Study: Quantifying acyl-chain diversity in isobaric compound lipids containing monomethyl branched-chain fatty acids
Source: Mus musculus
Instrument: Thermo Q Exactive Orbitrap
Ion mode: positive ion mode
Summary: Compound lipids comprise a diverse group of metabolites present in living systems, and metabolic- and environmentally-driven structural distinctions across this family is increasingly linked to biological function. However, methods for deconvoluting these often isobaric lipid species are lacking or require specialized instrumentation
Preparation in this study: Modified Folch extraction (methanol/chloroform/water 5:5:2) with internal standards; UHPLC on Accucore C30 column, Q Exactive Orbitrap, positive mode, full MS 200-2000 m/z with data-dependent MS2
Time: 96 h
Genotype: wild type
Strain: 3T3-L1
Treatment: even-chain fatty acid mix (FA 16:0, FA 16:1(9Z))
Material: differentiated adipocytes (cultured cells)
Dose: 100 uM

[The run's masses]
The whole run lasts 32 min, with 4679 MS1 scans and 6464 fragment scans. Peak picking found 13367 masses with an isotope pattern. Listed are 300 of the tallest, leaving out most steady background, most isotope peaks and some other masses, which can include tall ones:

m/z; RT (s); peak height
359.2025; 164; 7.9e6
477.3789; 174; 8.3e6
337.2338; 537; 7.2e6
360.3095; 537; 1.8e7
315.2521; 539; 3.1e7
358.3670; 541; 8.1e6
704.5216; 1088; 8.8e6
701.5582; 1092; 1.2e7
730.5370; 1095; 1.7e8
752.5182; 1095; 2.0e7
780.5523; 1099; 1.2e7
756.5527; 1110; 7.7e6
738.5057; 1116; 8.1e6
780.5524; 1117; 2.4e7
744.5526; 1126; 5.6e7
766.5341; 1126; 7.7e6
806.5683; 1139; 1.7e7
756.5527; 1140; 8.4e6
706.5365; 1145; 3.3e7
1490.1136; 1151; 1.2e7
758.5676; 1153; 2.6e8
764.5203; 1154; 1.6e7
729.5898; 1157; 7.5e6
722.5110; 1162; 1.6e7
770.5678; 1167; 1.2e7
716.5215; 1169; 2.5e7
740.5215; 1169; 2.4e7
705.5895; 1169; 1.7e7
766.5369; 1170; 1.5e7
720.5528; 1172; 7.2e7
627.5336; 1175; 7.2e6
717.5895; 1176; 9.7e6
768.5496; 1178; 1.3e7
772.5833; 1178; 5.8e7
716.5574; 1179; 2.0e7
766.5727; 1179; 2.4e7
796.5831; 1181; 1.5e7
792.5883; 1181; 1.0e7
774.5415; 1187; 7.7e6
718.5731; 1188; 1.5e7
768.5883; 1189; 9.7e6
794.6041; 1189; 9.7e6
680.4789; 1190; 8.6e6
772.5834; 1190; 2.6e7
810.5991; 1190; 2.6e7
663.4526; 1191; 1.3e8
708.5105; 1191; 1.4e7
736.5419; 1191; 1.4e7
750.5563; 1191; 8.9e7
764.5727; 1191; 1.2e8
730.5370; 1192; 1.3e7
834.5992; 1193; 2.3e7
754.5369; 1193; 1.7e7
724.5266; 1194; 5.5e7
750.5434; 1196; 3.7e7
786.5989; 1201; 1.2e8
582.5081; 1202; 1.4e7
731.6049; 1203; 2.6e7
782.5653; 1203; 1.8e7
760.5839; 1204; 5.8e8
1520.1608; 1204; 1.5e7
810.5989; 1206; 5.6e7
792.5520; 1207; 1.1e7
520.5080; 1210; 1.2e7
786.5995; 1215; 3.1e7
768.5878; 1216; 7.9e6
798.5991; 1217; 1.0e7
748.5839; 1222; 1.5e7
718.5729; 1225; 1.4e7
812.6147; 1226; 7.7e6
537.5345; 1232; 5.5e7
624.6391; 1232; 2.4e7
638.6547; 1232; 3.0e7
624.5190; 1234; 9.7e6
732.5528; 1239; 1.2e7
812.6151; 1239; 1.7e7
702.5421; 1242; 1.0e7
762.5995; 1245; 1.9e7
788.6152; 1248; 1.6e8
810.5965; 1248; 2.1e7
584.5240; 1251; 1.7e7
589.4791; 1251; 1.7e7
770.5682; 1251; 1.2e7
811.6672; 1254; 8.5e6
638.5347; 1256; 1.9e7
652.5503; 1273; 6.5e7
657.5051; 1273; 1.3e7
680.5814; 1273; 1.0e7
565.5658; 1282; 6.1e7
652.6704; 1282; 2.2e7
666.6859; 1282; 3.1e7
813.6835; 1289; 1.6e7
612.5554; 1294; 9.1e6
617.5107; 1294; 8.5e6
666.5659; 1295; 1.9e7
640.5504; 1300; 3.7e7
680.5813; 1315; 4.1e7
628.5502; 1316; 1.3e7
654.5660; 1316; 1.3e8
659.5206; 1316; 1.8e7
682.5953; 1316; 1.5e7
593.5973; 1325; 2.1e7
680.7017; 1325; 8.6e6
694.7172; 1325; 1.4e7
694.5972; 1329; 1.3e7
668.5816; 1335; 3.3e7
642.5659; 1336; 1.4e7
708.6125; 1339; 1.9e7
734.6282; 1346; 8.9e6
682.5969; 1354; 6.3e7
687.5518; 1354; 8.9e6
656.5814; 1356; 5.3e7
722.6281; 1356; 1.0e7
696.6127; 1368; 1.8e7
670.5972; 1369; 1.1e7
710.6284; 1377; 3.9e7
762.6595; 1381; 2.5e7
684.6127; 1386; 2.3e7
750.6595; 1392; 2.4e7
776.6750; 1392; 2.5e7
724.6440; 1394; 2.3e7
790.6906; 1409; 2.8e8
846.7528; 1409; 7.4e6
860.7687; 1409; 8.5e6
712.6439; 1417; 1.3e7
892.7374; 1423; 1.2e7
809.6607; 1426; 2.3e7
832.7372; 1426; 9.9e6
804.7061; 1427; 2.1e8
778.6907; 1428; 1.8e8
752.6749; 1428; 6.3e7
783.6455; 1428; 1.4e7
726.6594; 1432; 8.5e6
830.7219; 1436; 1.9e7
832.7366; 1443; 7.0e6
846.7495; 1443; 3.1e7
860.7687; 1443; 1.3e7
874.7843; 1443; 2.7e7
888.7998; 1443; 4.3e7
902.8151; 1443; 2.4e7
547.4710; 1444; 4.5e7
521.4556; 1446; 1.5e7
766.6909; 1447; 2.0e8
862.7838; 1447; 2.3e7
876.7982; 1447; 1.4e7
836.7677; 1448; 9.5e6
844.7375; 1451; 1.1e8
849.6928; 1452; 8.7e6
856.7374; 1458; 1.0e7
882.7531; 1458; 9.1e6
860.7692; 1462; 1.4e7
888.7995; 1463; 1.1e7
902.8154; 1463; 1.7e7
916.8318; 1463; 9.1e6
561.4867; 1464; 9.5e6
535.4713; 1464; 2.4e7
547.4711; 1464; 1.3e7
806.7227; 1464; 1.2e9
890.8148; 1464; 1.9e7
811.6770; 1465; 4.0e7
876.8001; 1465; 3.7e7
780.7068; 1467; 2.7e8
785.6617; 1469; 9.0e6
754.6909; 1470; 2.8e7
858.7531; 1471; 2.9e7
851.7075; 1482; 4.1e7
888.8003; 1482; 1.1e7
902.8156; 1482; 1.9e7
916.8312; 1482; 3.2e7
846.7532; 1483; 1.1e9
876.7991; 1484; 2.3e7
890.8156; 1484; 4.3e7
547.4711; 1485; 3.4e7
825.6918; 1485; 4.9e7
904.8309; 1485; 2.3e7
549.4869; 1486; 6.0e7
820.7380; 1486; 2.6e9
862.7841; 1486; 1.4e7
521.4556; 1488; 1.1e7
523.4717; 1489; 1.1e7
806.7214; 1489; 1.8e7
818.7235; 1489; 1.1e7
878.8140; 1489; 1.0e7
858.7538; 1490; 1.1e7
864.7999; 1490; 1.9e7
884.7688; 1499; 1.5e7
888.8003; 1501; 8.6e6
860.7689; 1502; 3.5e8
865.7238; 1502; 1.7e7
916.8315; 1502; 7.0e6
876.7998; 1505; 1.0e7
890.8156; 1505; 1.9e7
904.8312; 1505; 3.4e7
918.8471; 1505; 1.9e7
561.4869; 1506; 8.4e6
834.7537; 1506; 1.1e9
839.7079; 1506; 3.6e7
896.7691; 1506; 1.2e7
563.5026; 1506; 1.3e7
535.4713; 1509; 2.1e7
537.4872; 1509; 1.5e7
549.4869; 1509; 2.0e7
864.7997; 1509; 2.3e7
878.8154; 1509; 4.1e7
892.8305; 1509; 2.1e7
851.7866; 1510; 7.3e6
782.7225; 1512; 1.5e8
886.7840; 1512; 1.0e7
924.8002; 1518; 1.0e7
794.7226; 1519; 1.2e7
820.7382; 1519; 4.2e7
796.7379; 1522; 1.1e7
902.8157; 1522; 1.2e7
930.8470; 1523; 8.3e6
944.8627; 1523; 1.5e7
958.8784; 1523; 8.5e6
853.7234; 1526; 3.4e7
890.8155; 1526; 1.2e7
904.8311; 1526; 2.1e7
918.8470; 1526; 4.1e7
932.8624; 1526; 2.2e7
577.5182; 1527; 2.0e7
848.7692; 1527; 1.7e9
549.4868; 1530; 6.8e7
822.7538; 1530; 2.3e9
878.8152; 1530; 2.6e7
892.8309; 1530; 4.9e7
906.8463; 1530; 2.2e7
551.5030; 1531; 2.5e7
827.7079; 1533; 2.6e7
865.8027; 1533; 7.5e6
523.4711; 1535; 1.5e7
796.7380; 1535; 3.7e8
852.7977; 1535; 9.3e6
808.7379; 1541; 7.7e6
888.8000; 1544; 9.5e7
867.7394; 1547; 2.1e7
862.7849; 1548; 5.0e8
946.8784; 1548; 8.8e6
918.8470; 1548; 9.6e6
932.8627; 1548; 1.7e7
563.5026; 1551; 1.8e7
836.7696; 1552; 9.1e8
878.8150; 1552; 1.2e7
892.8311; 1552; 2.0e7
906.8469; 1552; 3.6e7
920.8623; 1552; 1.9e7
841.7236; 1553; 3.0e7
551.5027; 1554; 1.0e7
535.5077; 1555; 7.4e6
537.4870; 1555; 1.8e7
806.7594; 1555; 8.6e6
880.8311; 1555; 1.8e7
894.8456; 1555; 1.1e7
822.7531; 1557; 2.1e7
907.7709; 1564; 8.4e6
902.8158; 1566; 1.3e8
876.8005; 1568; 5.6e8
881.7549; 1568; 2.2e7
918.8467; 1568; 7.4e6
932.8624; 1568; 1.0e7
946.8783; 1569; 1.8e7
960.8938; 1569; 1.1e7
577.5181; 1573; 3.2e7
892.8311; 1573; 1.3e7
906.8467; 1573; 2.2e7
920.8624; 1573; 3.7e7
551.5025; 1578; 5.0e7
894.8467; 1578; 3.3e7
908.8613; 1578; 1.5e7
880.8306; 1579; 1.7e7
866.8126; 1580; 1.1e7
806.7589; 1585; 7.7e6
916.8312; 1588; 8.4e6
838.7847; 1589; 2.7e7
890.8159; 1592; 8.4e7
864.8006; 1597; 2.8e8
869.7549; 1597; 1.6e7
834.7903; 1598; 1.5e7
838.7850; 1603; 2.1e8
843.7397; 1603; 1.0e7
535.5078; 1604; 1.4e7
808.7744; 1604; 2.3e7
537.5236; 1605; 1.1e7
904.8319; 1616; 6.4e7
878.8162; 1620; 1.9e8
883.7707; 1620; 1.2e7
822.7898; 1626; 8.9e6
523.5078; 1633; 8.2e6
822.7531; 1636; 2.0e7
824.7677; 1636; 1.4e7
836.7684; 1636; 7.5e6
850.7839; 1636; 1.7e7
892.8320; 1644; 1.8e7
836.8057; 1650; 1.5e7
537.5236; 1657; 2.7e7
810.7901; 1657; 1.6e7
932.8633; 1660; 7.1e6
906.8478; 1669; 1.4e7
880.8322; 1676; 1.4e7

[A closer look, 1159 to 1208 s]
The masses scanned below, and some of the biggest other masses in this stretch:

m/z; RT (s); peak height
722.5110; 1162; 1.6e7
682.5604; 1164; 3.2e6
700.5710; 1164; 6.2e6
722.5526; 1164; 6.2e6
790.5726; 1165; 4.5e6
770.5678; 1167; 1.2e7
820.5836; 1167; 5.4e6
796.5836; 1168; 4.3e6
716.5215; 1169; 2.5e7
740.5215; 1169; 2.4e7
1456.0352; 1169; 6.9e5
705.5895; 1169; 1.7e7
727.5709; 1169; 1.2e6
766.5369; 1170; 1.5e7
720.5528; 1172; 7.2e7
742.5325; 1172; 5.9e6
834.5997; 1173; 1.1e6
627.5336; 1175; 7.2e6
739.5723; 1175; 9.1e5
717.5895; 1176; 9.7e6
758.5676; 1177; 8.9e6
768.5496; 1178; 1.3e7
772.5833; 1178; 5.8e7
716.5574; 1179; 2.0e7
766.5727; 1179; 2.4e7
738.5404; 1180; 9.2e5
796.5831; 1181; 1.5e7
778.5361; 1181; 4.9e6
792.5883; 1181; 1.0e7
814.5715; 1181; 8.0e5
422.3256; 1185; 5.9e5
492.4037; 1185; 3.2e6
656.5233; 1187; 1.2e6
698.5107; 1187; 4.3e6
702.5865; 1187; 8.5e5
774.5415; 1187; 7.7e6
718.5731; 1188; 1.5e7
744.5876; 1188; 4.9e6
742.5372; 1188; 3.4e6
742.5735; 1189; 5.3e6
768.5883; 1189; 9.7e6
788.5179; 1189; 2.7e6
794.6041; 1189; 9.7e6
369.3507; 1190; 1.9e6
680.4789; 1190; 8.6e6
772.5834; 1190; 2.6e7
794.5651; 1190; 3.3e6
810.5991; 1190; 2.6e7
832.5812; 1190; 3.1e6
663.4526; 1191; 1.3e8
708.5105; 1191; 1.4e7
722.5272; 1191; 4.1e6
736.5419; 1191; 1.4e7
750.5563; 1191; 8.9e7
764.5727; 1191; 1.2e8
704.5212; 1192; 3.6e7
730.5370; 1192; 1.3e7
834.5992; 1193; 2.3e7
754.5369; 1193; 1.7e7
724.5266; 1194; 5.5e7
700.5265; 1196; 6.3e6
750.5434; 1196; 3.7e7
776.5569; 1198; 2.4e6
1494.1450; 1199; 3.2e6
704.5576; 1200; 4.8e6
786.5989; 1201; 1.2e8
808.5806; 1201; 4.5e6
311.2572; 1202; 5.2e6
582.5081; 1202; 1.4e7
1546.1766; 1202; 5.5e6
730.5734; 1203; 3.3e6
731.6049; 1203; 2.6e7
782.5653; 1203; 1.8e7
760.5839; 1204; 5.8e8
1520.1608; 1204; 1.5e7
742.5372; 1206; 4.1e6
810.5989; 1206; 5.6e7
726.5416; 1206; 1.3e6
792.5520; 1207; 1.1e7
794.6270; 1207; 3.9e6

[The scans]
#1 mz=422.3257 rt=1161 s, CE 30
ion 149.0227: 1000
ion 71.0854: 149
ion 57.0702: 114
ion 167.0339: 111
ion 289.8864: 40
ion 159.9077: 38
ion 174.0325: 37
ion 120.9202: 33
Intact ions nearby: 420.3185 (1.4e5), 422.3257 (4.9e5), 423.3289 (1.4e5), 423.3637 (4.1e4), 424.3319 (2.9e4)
Likely formula C25H40O4 ([M+NH4]+, ion C25H44NO4+). (p = 0.94).
Peak formulas, by exact mass: 57.0702: C4H9+; 71.0854: C5H11+; 149.0227: C8H5O3+; 167.0339: C8H7O4+

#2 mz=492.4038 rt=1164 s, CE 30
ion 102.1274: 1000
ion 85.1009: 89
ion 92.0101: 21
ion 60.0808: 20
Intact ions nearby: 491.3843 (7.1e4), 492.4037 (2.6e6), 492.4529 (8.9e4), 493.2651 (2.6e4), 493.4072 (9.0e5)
Tentative composition C30H54NO4+. (p = 0.81).
Peak formulas, by exact mass: 85.1009: C6H13+

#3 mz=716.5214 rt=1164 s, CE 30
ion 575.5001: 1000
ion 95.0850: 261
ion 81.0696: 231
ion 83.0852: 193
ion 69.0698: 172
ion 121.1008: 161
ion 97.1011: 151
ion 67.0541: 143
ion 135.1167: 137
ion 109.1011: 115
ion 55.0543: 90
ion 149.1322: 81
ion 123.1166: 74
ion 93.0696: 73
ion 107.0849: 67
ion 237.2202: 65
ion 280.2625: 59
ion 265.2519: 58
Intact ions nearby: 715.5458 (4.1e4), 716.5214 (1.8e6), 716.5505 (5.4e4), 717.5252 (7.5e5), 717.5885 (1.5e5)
[M+H]+ of PE 34:2, C39H74NO8P (rule-based lipid annotation).
Peak formulas, by exact mass: 55.0543: C4H7+; 67.0541: C5H7+; 69.0698: C5H9+; 81.0696: C6H9+; 83.0852: C6H11+; 93.0696: C7H9+; 95.0850: C7H11+; 97.1011: C7H13+; 107.0849: C8H11+; 109.1011: C8H13+; 121.1008: C9H13+; 123.1166: C9H15+; 135.1167: C10H15+; 149.1322: C11H17+; 237.2202: C16H29O+; 265.2519: C18H33O+; 280.2625: C18H34NO+; 575.5001: C37H67O4+

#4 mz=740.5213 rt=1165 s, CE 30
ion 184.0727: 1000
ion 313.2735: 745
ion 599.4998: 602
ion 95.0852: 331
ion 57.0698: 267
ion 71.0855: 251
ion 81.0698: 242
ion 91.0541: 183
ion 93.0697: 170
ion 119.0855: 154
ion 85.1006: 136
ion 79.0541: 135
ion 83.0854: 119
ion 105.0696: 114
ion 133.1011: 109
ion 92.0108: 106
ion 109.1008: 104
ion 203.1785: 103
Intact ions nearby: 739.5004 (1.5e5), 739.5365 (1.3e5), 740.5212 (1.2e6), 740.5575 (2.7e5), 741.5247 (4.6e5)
The ion is C41H75NO8P+. (p = 1.00). Likely class: Glycerophospholipids.
Peak formulas, by exact mass: 57.0698: C4H9+; 71.0855: C5H11+; 79.0541: C6H7+; 81.0698: C6H9+; 83.0854: C6H11+; 85.1006: C6H13+; 91.0541: C7H7+; 93.0697: C7H9+; 95.0852: C7H11+; 105.0696: C8H9+; 109.1008: C8H13+; 119.0855: C9H11+; 133.1011: C10H13+; 184.0727: C5H15NO4P+; 203.1785: C15H23+; 313.2735: C19H37O3+; 599.4998: C39H67O4+

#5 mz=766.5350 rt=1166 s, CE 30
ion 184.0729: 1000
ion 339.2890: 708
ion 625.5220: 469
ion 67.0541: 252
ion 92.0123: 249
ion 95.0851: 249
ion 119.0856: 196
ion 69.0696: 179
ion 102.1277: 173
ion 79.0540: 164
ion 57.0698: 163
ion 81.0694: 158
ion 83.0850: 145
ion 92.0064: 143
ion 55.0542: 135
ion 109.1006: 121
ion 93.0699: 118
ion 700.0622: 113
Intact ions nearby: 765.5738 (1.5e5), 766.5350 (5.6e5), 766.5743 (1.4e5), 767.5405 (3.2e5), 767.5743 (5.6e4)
The ion is C43H77NO8P+. (p = 1.00).
Peak formulas, by exact mass: 55.0542: C4H7+; 57.0698: C4H9+; 67.0541: C5H7+; 69.0696: C5H9+; 79.0540: C6H7+; 81.0694: C6H9+; 83.0850: C6H11+; 93.0699: C7H9+; 95.0851: C7H11+; 102.1277: C6H16N+; 109.1006: C8H13+; 119.0856: C9H11+; 184.0729: C5H15NO4P+; 339.2890: C21H39O3+

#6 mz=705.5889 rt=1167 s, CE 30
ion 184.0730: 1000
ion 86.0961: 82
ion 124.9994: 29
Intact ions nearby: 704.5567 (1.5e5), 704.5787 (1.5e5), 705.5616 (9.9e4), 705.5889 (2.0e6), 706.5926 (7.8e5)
[M+H]+ of SM 34:0;O2, C39H81N2O6P (rule-based lipid annotation).
Peak formulas, by exact mass: 86.0961: C5H12N+; 184.0730: C5H15NO4P+

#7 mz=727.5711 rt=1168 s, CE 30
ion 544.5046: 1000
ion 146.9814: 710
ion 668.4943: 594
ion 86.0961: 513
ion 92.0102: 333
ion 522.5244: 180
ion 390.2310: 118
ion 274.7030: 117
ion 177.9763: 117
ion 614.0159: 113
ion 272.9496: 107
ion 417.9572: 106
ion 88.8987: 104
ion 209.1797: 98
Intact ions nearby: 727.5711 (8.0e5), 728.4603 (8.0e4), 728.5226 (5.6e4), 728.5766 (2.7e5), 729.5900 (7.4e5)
Appears at about the same time as scan 6, and together they fit one molecule, C39H81N2O6P, as [M+H]+ there and [M+Na]+ here. The ion is then C39H81N2NaO6P+.
Peak formulas, by exact mass: 86.0961: C5H12N+; 146.9814: C2H5NaO4P+; 522.5244: C34H68NO2+; 544.5046: C34H67NNaO2+

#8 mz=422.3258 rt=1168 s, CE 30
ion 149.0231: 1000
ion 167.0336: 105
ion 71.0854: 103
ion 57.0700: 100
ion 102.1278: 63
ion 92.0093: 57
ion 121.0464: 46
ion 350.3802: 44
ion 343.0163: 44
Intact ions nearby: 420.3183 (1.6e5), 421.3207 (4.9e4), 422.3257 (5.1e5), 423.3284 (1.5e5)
Likely formula C25H40O4 ([M+NH4]+, ion C25H44NO4+). (p = 0.93).
Peak formulas, by exact mass: 57.0700: C4H9+; 71.0854: C5H11+; 149.0231: C8H5O3+; 167.0336: C8H7O4+

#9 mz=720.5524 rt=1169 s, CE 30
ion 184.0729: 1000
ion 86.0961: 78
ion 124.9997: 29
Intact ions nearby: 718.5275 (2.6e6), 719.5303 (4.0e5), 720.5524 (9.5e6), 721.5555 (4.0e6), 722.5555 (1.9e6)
The ion is C39H79NO8P+. (p = 1.00). Likely class: Glycerophospholipids.
Peak formulas, by exact mass: 86.0961: C5H12N+; 184.0729: C5H15NO4P+

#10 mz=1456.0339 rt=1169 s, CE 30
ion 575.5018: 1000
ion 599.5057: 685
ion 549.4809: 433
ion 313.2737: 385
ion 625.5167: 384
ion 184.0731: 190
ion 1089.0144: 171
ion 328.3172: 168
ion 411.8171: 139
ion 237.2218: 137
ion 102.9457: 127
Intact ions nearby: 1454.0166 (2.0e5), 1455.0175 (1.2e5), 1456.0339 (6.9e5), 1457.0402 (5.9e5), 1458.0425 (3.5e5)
Tentative composition C80H149N2O16P2+. Another ion of the same compound would help confirm this. Some main peaks are unassigned, so the spectrum may be mixed.

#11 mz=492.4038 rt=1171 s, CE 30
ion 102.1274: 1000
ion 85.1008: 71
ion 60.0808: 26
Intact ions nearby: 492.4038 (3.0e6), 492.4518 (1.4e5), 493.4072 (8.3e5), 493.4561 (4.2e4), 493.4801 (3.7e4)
Tentative composition C30H54NO4+. (p = 0.81).
Peak formulas, by exact mass: 85.1008: C6H13+

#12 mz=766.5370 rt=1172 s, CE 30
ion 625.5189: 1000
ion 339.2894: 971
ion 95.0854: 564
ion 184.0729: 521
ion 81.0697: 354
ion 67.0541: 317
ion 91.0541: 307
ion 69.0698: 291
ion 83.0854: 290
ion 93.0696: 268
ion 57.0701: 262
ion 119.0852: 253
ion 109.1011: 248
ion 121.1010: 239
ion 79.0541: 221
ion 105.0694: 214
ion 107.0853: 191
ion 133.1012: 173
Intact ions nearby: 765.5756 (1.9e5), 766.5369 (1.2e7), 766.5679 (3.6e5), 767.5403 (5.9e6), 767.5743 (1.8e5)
The ion is C43H77NO8P+. (p = 1.00).
Peak formulas, by exact mass: 57.0701: C4H9+; 67.0541: C5H7+; 69.0698: C5H9+; 79.0541: C6H7+; 81.0697: C6H9+; 83.0854: C6H11+; 91.0541: C7H7+; 93.0696: C7H9+; 95.0854: C7H11+; 105.0694: C8H9+; 107.0853: C8H11+; 109.1011: C8H13+; 119.0852: C9H11+; 121.1010: C9H13+; 133.1012: C10H13+; 184.0729: C5H15NO4P+; 339.2894: C21H39O3+; 625.5189: C41H69O4+

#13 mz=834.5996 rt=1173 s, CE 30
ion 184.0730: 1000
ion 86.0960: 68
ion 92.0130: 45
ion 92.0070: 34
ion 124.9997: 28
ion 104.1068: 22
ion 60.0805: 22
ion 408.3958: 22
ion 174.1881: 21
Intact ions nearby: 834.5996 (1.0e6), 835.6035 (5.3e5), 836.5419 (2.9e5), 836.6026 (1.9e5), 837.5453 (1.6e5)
Level 3: PC 40:6 | C48H84NO8P | [M+H]+.
Peak formulas, by exact mass: 86.0960: C5H12N+; 184.0730: C5H15NO4P+

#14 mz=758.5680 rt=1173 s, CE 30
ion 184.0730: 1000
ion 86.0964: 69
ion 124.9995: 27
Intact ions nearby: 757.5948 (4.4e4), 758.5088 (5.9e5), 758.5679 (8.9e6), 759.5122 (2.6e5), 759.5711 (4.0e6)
[M+H]+ of PC 34:2, C42H80NO8P. (p = 0.97).
Peak formulas, by exact mass: 86.0964: C5H12N+; 184.0730: C5H15NO4P+

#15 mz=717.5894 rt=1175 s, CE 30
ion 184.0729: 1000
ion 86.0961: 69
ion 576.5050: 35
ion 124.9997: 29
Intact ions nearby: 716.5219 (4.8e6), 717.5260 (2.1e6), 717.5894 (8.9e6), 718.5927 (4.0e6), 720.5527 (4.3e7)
Fragments are those of a sphingomyelin. Mass fits SM 35:1;O2, C40H81N2O6P, as [M+H]+.
Peak formulas, by exact mass: 86.0961: C5H12N+; 184.0729: C5H15NO4P+

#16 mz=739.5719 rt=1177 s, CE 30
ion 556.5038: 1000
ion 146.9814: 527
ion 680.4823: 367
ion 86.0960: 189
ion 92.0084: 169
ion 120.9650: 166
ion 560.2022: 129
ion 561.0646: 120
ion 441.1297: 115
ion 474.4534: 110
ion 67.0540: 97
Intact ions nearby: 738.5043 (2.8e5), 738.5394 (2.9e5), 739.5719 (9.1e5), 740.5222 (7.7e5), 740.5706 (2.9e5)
Elutes with scan 15, and together they fit one molecule, C40H81N2O6P, as [M+H]+ there and [M+Na]+ here. That would make the ion C40H81N2NaO6P+.
Peak formulas, by exact mass: 67.0540: C5H7+; 86.0960: C5H12N+; 146.9814: C2H5NaO4P+; 556.5038: C35H67NNaO2+

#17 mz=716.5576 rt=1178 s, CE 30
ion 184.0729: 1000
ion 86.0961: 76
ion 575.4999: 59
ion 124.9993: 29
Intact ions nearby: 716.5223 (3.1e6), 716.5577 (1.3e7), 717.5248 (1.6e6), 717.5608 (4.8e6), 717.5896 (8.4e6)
Lipid: PC O-32:2 (C40H78NO7P, [M+H]+).
Peak formulas, by exact mass: 86.0961: C5H12N+; 184.0729: C5H15NO4P+

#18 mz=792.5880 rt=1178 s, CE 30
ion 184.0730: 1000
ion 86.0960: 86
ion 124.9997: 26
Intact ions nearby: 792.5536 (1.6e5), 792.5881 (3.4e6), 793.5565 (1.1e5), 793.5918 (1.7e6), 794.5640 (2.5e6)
[M+H]+ of PC O-38:6, C46H82NO7P. (p = 0.94).
Peak formulas, by exact mass: 86.0960: C5H12N+; 184.0730: C5H15NO4P+

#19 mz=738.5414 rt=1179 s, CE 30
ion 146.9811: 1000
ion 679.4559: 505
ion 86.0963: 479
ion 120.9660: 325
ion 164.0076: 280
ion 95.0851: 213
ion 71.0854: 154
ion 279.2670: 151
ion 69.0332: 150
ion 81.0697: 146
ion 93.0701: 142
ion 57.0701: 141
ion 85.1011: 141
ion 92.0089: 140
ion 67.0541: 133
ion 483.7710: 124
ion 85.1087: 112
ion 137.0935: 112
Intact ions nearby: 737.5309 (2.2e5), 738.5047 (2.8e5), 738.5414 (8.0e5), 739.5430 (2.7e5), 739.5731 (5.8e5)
Comes out with scan 17, and the two masses fit one molecule, C40H78NO7P, as [M+H]+ there and [M+Na]+ here. The ion is then C40H78NNaO7P+.
Peak formulas, by exact mass: 57.0701: C4H9+; 67.0541: C5H7+; 69.0332: C4H5O+; 71.0854: C5H11+; 81.0697: C6H9+; 85.1011: C6H13+; 86.0963: C5H12N+; 93.0701: C7H9+; 95.0851: C7H11+; 137.0935: C7H14NaO+; 146.9811: C2H5NaO4P+; 164.0076: C2H8NNaO4P+; 279.2670: C19H35O+

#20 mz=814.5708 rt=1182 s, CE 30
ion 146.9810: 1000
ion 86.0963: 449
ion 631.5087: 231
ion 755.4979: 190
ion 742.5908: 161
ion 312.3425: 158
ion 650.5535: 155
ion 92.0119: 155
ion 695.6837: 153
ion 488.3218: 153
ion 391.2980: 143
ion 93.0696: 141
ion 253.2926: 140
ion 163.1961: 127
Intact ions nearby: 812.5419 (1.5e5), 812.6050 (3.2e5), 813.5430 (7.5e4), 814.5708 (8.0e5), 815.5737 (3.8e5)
Comes out with scan 18, and together they fit one molecule, C46H82NO7P, as [M+H]+ there and [M+Na]+ here. So this ion is probably C46H82NNaO7P+.
Peak formulas, by exact mass: 86.0963: C5H12N+; 93.0696: C7H9+; 146.9810: C2H5NaO4P+; 391.2980: C28H39O+; 631.5087: C43H67O3+; 755.4979: C43H73NaO7P+

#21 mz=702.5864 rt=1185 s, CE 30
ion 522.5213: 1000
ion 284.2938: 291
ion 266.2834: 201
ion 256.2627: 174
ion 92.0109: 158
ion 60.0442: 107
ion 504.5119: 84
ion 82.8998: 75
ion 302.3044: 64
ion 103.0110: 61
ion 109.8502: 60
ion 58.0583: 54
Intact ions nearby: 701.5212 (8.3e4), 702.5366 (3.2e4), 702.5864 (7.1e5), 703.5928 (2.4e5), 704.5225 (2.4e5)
A weak lead: HexCer 34:0;O2, C40H79NO8, [M+H]+.

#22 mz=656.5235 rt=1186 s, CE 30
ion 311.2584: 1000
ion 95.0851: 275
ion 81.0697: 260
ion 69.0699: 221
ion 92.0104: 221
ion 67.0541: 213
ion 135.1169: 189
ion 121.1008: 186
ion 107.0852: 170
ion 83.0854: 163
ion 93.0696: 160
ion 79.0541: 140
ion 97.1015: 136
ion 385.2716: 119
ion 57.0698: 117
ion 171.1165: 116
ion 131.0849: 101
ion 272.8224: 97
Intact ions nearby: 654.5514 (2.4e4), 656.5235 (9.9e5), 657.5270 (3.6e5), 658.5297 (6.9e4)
The ion is C41H70NO5+. (p = 0.99). Likely class: Glycerolipids.
Peak formulas, by exact mass: 57.0698: C4H9+; 67.0541: C5H7+; 69.0699: C5H9+; 79.0541: C6H7+; 81.0697: C6H9+; 83.0854: C6H11+; 93.0696: C7H9+; 95.0851: C7H11+; 97.1015: C7H13+; 107.0852: C8H11+; 121.1008: C9H13+; 131.0849: C10H11+; 135.1169: C10H15+; 171.1165: C13H15+; 385.2716: C25H37O3+

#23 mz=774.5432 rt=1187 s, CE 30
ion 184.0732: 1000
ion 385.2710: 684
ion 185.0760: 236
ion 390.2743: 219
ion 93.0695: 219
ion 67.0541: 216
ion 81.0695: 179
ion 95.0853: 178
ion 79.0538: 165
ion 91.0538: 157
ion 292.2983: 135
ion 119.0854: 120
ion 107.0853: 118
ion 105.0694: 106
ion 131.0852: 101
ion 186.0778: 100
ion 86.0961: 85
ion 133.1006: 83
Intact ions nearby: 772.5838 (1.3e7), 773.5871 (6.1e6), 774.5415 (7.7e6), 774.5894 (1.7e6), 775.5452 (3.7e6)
The ion is C45H77NO7P+. (p = 0.99).
Peak formulas, by exact mass: 67.0541: C5H7+; 79.0538: C6H7+; 81.0695: C6H9+; 86.0961: C5H12N+; 91.0538: C7H7+; 93.0695: C7H9+; 95.0853: C7H11+; 105.0694: C8H9+; 107.0853: C8H11+; 119.0854: C9H11+; 131.0852: C10H11+; 133.1006: C10H13+; 184.0732: C5H15NO4P+; 292.2983: C20H38N+; 385.2710: C18H42O6P+; 390.2743: C24H38O4+•

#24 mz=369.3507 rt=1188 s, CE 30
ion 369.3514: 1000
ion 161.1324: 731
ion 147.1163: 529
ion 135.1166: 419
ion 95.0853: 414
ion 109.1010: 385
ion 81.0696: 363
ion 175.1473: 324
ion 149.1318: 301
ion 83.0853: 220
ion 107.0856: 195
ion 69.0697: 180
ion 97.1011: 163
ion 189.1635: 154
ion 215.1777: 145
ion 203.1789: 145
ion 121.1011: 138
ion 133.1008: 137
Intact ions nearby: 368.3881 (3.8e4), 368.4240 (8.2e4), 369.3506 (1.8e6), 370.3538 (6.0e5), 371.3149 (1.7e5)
The ion is C27H45+. (p = 1.00).
Peak formulas, by exact mass: 69.0697: C5H9+; 81.0696: C6H9+; 83.0853: C6H11+; 95.0853: C7H11+; 97.1011: C7H13+; 107.0856: C8H11+; 109.1010: C8H13+; 121.1011: C9H13+; 133.1008: C10H13+; 135.1166: C10H15+; 147.1163: C11H15+; 149.1318: C11H17+; 161.1324: C12H17+; 175.1473: C13H19+; 189.1635: C14H21+; 203.1789: C15H23+; 369.3514: precursor

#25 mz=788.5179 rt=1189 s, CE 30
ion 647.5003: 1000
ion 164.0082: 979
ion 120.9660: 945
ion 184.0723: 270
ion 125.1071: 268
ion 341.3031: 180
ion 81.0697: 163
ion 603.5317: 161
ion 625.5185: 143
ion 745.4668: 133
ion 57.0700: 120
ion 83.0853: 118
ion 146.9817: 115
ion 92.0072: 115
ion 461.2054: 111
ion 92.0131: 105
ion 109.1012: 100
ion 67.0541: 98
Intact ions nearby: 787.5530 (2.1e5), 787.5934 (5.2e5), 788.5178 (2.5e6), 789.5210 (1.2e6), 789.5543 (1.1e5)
The ion is C43H76NNaO8P+. Another ion of the same compound would help confirm this. (p = 0.98).
Peak formulas, by exact mass: 57.0700: C4H9+; 67.0541: C5H7+; 81.0697: C6H9+; 83.0853: C6H11+; 109.1012: C8H13+; 146.9817: C2H5NaO4P+; 164.0082: C2H8NNaO4P+; 341.3031: C21H41O3+; 461.2054: C23H35NaO6P+; 625.5185: C41H69O4+

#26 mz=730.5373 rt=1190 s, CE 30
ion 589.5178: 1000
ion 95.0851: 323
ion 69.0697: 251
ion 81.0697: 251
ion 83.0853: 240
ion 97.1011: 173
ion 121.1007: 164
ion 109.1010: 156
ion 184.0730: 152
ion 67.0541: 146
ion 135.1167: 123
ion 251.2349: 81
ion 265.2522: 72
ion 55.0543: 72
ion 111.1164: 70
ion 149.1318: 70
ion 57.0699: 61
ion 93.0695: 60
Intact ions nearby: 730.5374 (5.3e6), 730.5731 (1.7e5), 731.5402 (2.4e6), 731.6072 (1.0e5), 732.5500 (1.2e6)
The ion is C40H77NO8P+. (p = 1.00).
Peak formulas, by exact mass: 55.0543: C4H7+; 57.0699: C4H9+; 67.0541: C5H7+; 69.0697: C5H9+; 81.0697: C6H9+; 83.0853: C6H11+; 93.0695: C7H9+; 95.0851: C7H11+; 97.1011: C7H13+; 109.1010: C8H13+; 111.1164: C8H15+; 121.1007: C9H13+; 135.1167: C10H15+; 149.1318: C11H17+; 184.0730: C5H15NO4P+; 265.2522: C18H33O+; 589.5178: C38H69O4+

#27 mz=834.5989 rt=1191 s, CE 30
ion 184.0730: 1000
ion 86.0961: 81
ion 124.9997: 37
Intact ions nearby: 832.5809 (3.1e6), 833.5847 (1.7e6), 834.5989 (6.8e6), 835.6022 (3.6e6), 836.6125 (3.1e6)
[M+H]+ of PC 40:6, C48H84NO8P. (p = 0.98).
Peak formulas, by exact mass: 86.0961: C5H12N+; 184.0730: C5H15NO4P+

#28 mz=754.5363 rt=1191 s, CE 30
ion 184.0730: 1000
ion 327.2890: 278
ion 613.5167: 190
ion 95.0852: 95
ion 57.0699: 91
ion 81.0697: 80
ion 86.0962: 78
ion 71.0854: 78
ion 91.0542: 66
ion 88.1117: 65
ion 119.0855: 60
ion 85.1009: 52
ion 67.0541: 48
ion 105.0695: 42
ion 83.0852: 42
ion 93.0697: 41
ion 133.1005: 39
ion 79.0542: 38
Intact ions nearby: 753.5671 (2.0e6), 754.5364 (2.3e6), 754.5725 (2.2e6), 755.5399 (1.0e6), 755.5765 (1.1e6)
The ion is C42H77NO8P+. (p = 1.00).
Peak formulas, by exact mass: 57.0699: C4H9+; 67.0541: C5H7+; 71.0854: C5H11+; 81.0697: C6H9+; 83.0852: C6H11+; 85.1009: C6H13+; 86.0962: C5H12N+; 88.1117: C5H14N+; 91.0542: C7H7+; 93.0697: C7H9+; 95.0852: C7H11+; 105.0695: C8H9+; 119.0855: C9H11+; 184.0730: C5H15NO4P+; 327.2890: C20H39O3+; 613.5167: C40H69O4+

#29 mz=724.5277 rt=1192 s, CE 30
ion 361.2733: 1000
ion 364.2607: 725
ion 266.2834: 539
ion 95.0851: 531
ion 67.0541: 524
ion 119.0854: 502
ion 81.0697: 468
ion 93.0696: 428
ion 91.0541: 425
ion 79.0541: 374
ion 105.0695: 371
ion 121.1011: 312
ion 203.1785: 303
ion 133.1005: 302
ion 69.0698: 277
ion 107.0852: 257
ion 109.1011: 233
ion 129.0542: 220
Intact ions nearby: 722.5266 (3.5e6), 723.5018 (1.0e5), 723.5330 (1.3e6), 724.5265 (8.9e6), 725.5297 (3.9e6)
The ion is C41H75NO7P+. (p = 1.00).
Peak formulas, by exact mass: 67.0541: C5H7+; 69.0698: C5H9+; 79.0541: C6H7+; 81.0697: C6H9+; 91.0541: C7H7+; 93.0696: C7H9+; 95.0851: C7H11+; 105.0695: C8H9+; 107.0852: C8H11+; 109.1011: C8H13+; 119.0854: C9H11+; 121.1011: C9H13+; 129.0542: C6H9O3+; 133.1005: C10H13+; 203.1785: C15H23+; 266.2834: C18H36N+; 361.2733: C23H37O3+; 364.2607: C18H39NO4P+

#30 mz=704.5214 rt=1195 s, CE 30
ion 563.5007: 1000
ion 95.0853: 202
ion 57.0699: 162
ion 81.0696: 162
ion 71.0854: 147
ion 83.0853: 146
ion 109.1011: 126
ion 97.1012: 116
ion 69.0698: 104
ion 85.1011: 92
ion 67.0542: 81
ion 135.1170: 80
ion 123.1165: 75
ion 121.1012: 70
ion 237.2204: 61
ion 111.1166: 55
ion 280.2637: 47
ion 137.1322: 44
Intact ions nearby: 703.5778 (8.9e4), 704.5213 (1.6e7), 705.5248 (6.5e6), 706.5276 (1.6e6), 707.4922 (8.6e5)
[M+H]+ of PE 33:1, C38H74NO8P (rule-based lipid annotation).
Peak formulas, by exact mass: 57.0699: C4H9+; 67.0542: C5H7+; 69.0698: C5H9+; 71.0854: C5H11+; 81.0696: C6H9+; 83.0853: C6H11+; 85.1011: C6H13+; 95.0853: C7H11+; 97.1012: C7H13+; 109.1011: C8H13+; 111.1166: C8H15+; 121.1012: C9H13+; 123.1165: C9H15+; 135.1170: C10H15+; 137.1322: C10H17+; 237.2204: C16H29O+; 280.2637: C18H34NO+; 563.5007: C36H67O4+

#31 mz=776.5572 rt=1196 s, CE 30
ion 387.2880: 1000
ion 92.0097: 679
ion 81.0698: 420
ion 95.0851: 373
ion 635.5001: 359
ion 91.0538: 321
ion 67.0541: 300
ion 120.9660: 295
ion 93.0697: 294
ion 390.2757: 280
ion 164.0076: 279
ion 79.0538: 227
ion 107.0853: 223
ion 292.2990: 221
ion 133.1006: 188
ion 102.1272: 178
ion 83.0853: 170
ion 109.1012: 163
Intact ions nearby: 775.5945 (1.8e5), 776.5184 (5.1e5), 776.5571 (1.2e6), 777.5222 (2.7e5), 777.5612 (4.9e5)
The ion is C45H79NO7P+. (p = 0.94).
Peak formulas, by exact mass: 67.0541: C5H7+; 79.0538: C6H7+; 81.0698: C6H9+; 83.0853: C6H11+; 91.0538: C7H7+; 93.0697: C7H9+; 95.0851: C7H11+; 102.1272: C6H16N+; 107.0853: C8H11+; 109.1012: C8H13+; 133.1006: C10H13+; 292.2990: C20H38N+; 387.2880: C25H39O3+; 390.2757: C20H41NO4P+

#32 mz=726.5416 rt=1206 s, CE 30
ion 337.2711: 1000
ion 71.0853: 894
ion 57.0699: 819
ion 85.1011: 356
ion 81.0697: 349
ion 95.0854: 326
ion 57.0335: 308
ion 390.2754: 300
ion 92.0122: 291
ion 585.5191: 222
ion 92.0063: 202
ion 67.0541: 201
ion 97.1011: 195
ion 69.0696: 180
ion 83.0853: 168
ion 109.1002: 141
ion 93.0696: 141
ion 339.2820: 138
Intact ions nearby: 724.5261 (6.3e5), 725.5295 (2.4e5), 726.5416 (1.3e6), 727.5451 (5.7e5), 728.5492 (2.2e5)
The ion is C41H77NO7P+. (p = 0.96).
Peak formulas, by exact mass: 57.0335: C3H5O+; 57.0699: C4H9+; 67.0541: C5H7+; 69.0696: C5H9+; 71.0853: C5H11+; 81.0697: C6H9+; 83.0853: C6H11+; 85.1011: C6H13+; 93.0696: C7H9+; 95.0854: C7H11+; 97.1011: C7H13+; 109.1002: C8H13+; 390.2754: C20H41NO4P+

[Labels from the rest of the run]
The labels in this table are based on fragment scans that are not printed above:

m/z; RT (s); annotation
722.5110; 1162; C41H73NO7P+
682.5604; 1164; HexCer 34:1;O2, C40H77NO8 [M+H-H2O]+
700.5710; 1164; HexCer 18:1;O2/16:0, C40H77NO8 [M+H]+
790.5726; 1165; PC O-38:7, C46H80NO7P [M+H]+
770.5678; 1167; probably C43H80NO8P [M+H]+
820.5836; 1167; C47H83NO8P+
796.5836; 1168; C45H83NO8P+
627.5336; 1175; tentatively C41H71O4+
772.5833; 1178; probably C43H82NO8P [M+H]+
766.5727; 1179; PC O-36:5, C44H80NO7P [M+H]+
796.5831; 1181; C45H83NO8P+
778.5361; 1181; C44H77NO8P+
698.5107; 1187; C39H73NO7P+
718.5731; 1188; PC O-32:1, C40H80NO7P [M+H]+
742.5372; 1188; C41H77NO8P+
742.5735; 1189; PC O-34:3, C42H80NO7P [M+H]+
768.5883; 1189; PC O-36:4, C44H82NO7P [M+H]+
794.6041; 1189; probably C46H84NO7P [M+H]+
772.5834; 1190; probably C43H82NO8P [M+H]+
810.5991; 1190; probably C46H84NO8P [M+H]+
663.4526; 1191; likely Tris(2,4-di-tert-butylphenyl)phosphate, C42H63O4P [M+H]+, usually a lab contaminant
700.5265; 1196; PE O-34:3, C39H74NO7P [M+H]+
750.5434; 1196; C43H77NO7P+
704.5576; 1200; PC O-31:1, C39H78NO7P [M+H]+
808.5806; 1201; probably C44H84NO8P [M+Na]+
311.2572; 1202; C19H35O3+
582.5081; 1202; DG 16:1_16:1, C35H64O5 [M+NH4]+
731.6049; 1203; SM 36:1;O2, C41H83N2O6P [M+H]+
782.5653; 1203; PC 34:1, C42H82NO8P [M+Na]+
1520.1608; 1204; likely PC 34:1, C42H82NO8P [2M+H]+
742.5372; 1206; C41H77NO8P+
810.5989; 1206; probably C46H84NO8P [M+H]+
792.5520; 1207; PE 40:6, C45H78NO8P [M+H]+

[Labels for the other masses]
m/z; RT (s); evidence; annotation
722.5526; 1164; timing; probably [M+Na]+ of the molecule that gives 700.5710 (HexCer 18:1;O2/16:0)
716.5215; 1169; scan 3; PE 34:2, C39H74NO8P [M+H]+
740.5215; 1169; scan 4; C41H75NO8P+
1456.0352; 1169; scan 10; tentatively C80H149N2O16P2+ (the spectrum may be mixed)
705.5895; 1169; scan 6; SM 34:0;O2, C39H81N2O6P [M+H]+
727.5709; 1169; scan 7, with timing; probably [M+Na]+ of the molecule that gives 705.5895 (SM 34:0;O2)
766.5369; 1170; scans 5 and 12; C43H77NO8P+
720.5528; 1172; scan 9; C39H79NO8P+
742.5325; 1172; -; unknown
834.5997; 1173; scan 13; PC 40:6, C48H84NO8P [M+H]+
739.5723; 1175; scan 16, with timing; probably [M+Na]+ of the molecule that gives 717.5895 (SM 35:1;O2)
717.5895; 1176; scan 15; SM 35:1;O2, C40H81N2O6P [M+H]+
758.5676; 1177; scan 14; PC 34:2, C42H80NO8P [M+H]+
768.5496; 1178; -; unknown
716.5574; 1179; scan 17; PC O-32:2, C40H78NO7P [M+H]+
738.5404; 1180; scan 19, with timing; probably [M+Na]+ of the molecule that gives 716.5574 (PC O-32:2)
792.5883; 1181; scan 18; PC O-38:6, C46H82NO7P [M+H]+
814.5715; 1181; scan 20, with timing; probably [M+Na]+ of the molecule that gives 792.5883 (PC O-38:6)
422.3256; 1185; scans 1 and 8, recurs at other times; probably C25H40O4 [M+NH4]+ (perhaps background, or a peak's tail)
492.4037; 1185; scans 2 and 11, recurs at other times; tentatively C30H54NO4+ (perhaps background, or a peak's tail)
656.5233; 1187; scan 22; C41H70NO5+
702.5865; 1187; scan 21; tentatively HexCer 34:0;O2, C40H79NO8 [M+H]+
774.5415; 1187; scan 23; C45H77NO7P+
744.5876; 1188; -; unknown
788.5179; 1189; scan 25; probably C43H76NNaO8P+
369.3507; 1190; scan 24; C27H45+
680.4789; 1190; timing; probably [M+NH4]+ of the molecule that gives 663.4526 (likely Tris(2,4-di-tert-butylphenyl)phosphate), usually a lab contaminant
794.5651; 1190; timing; probably [M+Na]+ of the molecule that gives 772.5834 (C43H82NO8P)
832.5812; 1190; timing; probably [M+Na]+ of the molecule that gives 810.5991 (C46H84NO8P)
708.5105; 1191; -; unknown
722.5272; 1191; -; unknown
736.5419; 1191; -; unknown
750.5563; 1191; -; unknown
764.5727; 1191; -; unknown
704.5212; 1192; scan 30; PE 33:1, C38H74NO8P [M+H]+
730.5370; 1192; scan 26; C40H77NO8P+
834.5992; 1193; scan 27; PC 40:6, C48H84NO8P [M+H]+
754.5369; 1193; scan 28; C42H77NO8P+
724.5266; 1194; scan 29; C41H75NO7P+
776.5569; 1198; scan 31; C45H79NO7P+
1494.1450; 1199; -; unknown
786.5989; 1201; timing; probably [M+H]+ of the molecule that gives 808.5806 (C44H84NO8P)
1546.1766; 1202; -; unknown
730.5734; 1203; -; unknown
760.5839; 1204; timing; probably [M+H]+ of the molecule that gives 782.5653 (PC 34:1)
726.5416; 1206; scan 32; C41H77NO7P+
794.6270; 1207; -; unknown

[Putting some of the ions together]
- At 1164 s, 2 masses probably come from one molecule, HexCer 18:1;O2/16:0 (C40H77NO8): 700.5710 [M+H]+ and 722.5526 [M+Na]+.
- At 1169 s, 2 masses probably come from one molecule, SM 34:0;O2 (C39H81N2O6P): 705.5895 [M+H]+ and 727.5709 [M+Na]+.
- At 1176 s, 2 masses probably come from one molecule, SM 35:1;O2 (C40H81N2O6P): 717.5895 [M+H]+ and 739.5723 [M+Na]+.
- At 1179 s, 2 masses probably come from one molecule, PC O-32:2 (C40H78NO7P): 716.5574 [M+H]+ and 738.5404 [M+Na]+.
- At 1181 s, 2 masses probably come from one molecule, PC O-38:6 (C46H82NO7P): 792.5883 [M+H]+ and 814.5715 [M+Na]+.
- At 1190 s, 2 masses probably come from one molecule, C46H84NO8P: 810.5991 [M+H]+ and 832.5812 [M+Na]+.
- At 1190 s, 2 masses probably come from one molecule, C43H82NO8P: 772.5834 [M+H]+ and 794.5651 [M+Na]+.
- At 1191 s, 2 masses probably come from one molecule, likely Tris(2,4-di-tert-butylphenyl)phosphate (C42H63O4P), usually a lab contaminant: 663.4526 [M+H]+ and 680.4789 [M+NH4]+.
- At 1201 s, 2 masses probably come from one molecule, C44H84NO8P: 808.5806 [M+Na]+ and 786.5989 [M+H]+.
- At 1203 s, 2 masses probably come from one molecule, PC 34:1 (C42H82NO8P): 782.5653 [M+Na]+ and 760.5839 [M+H]+.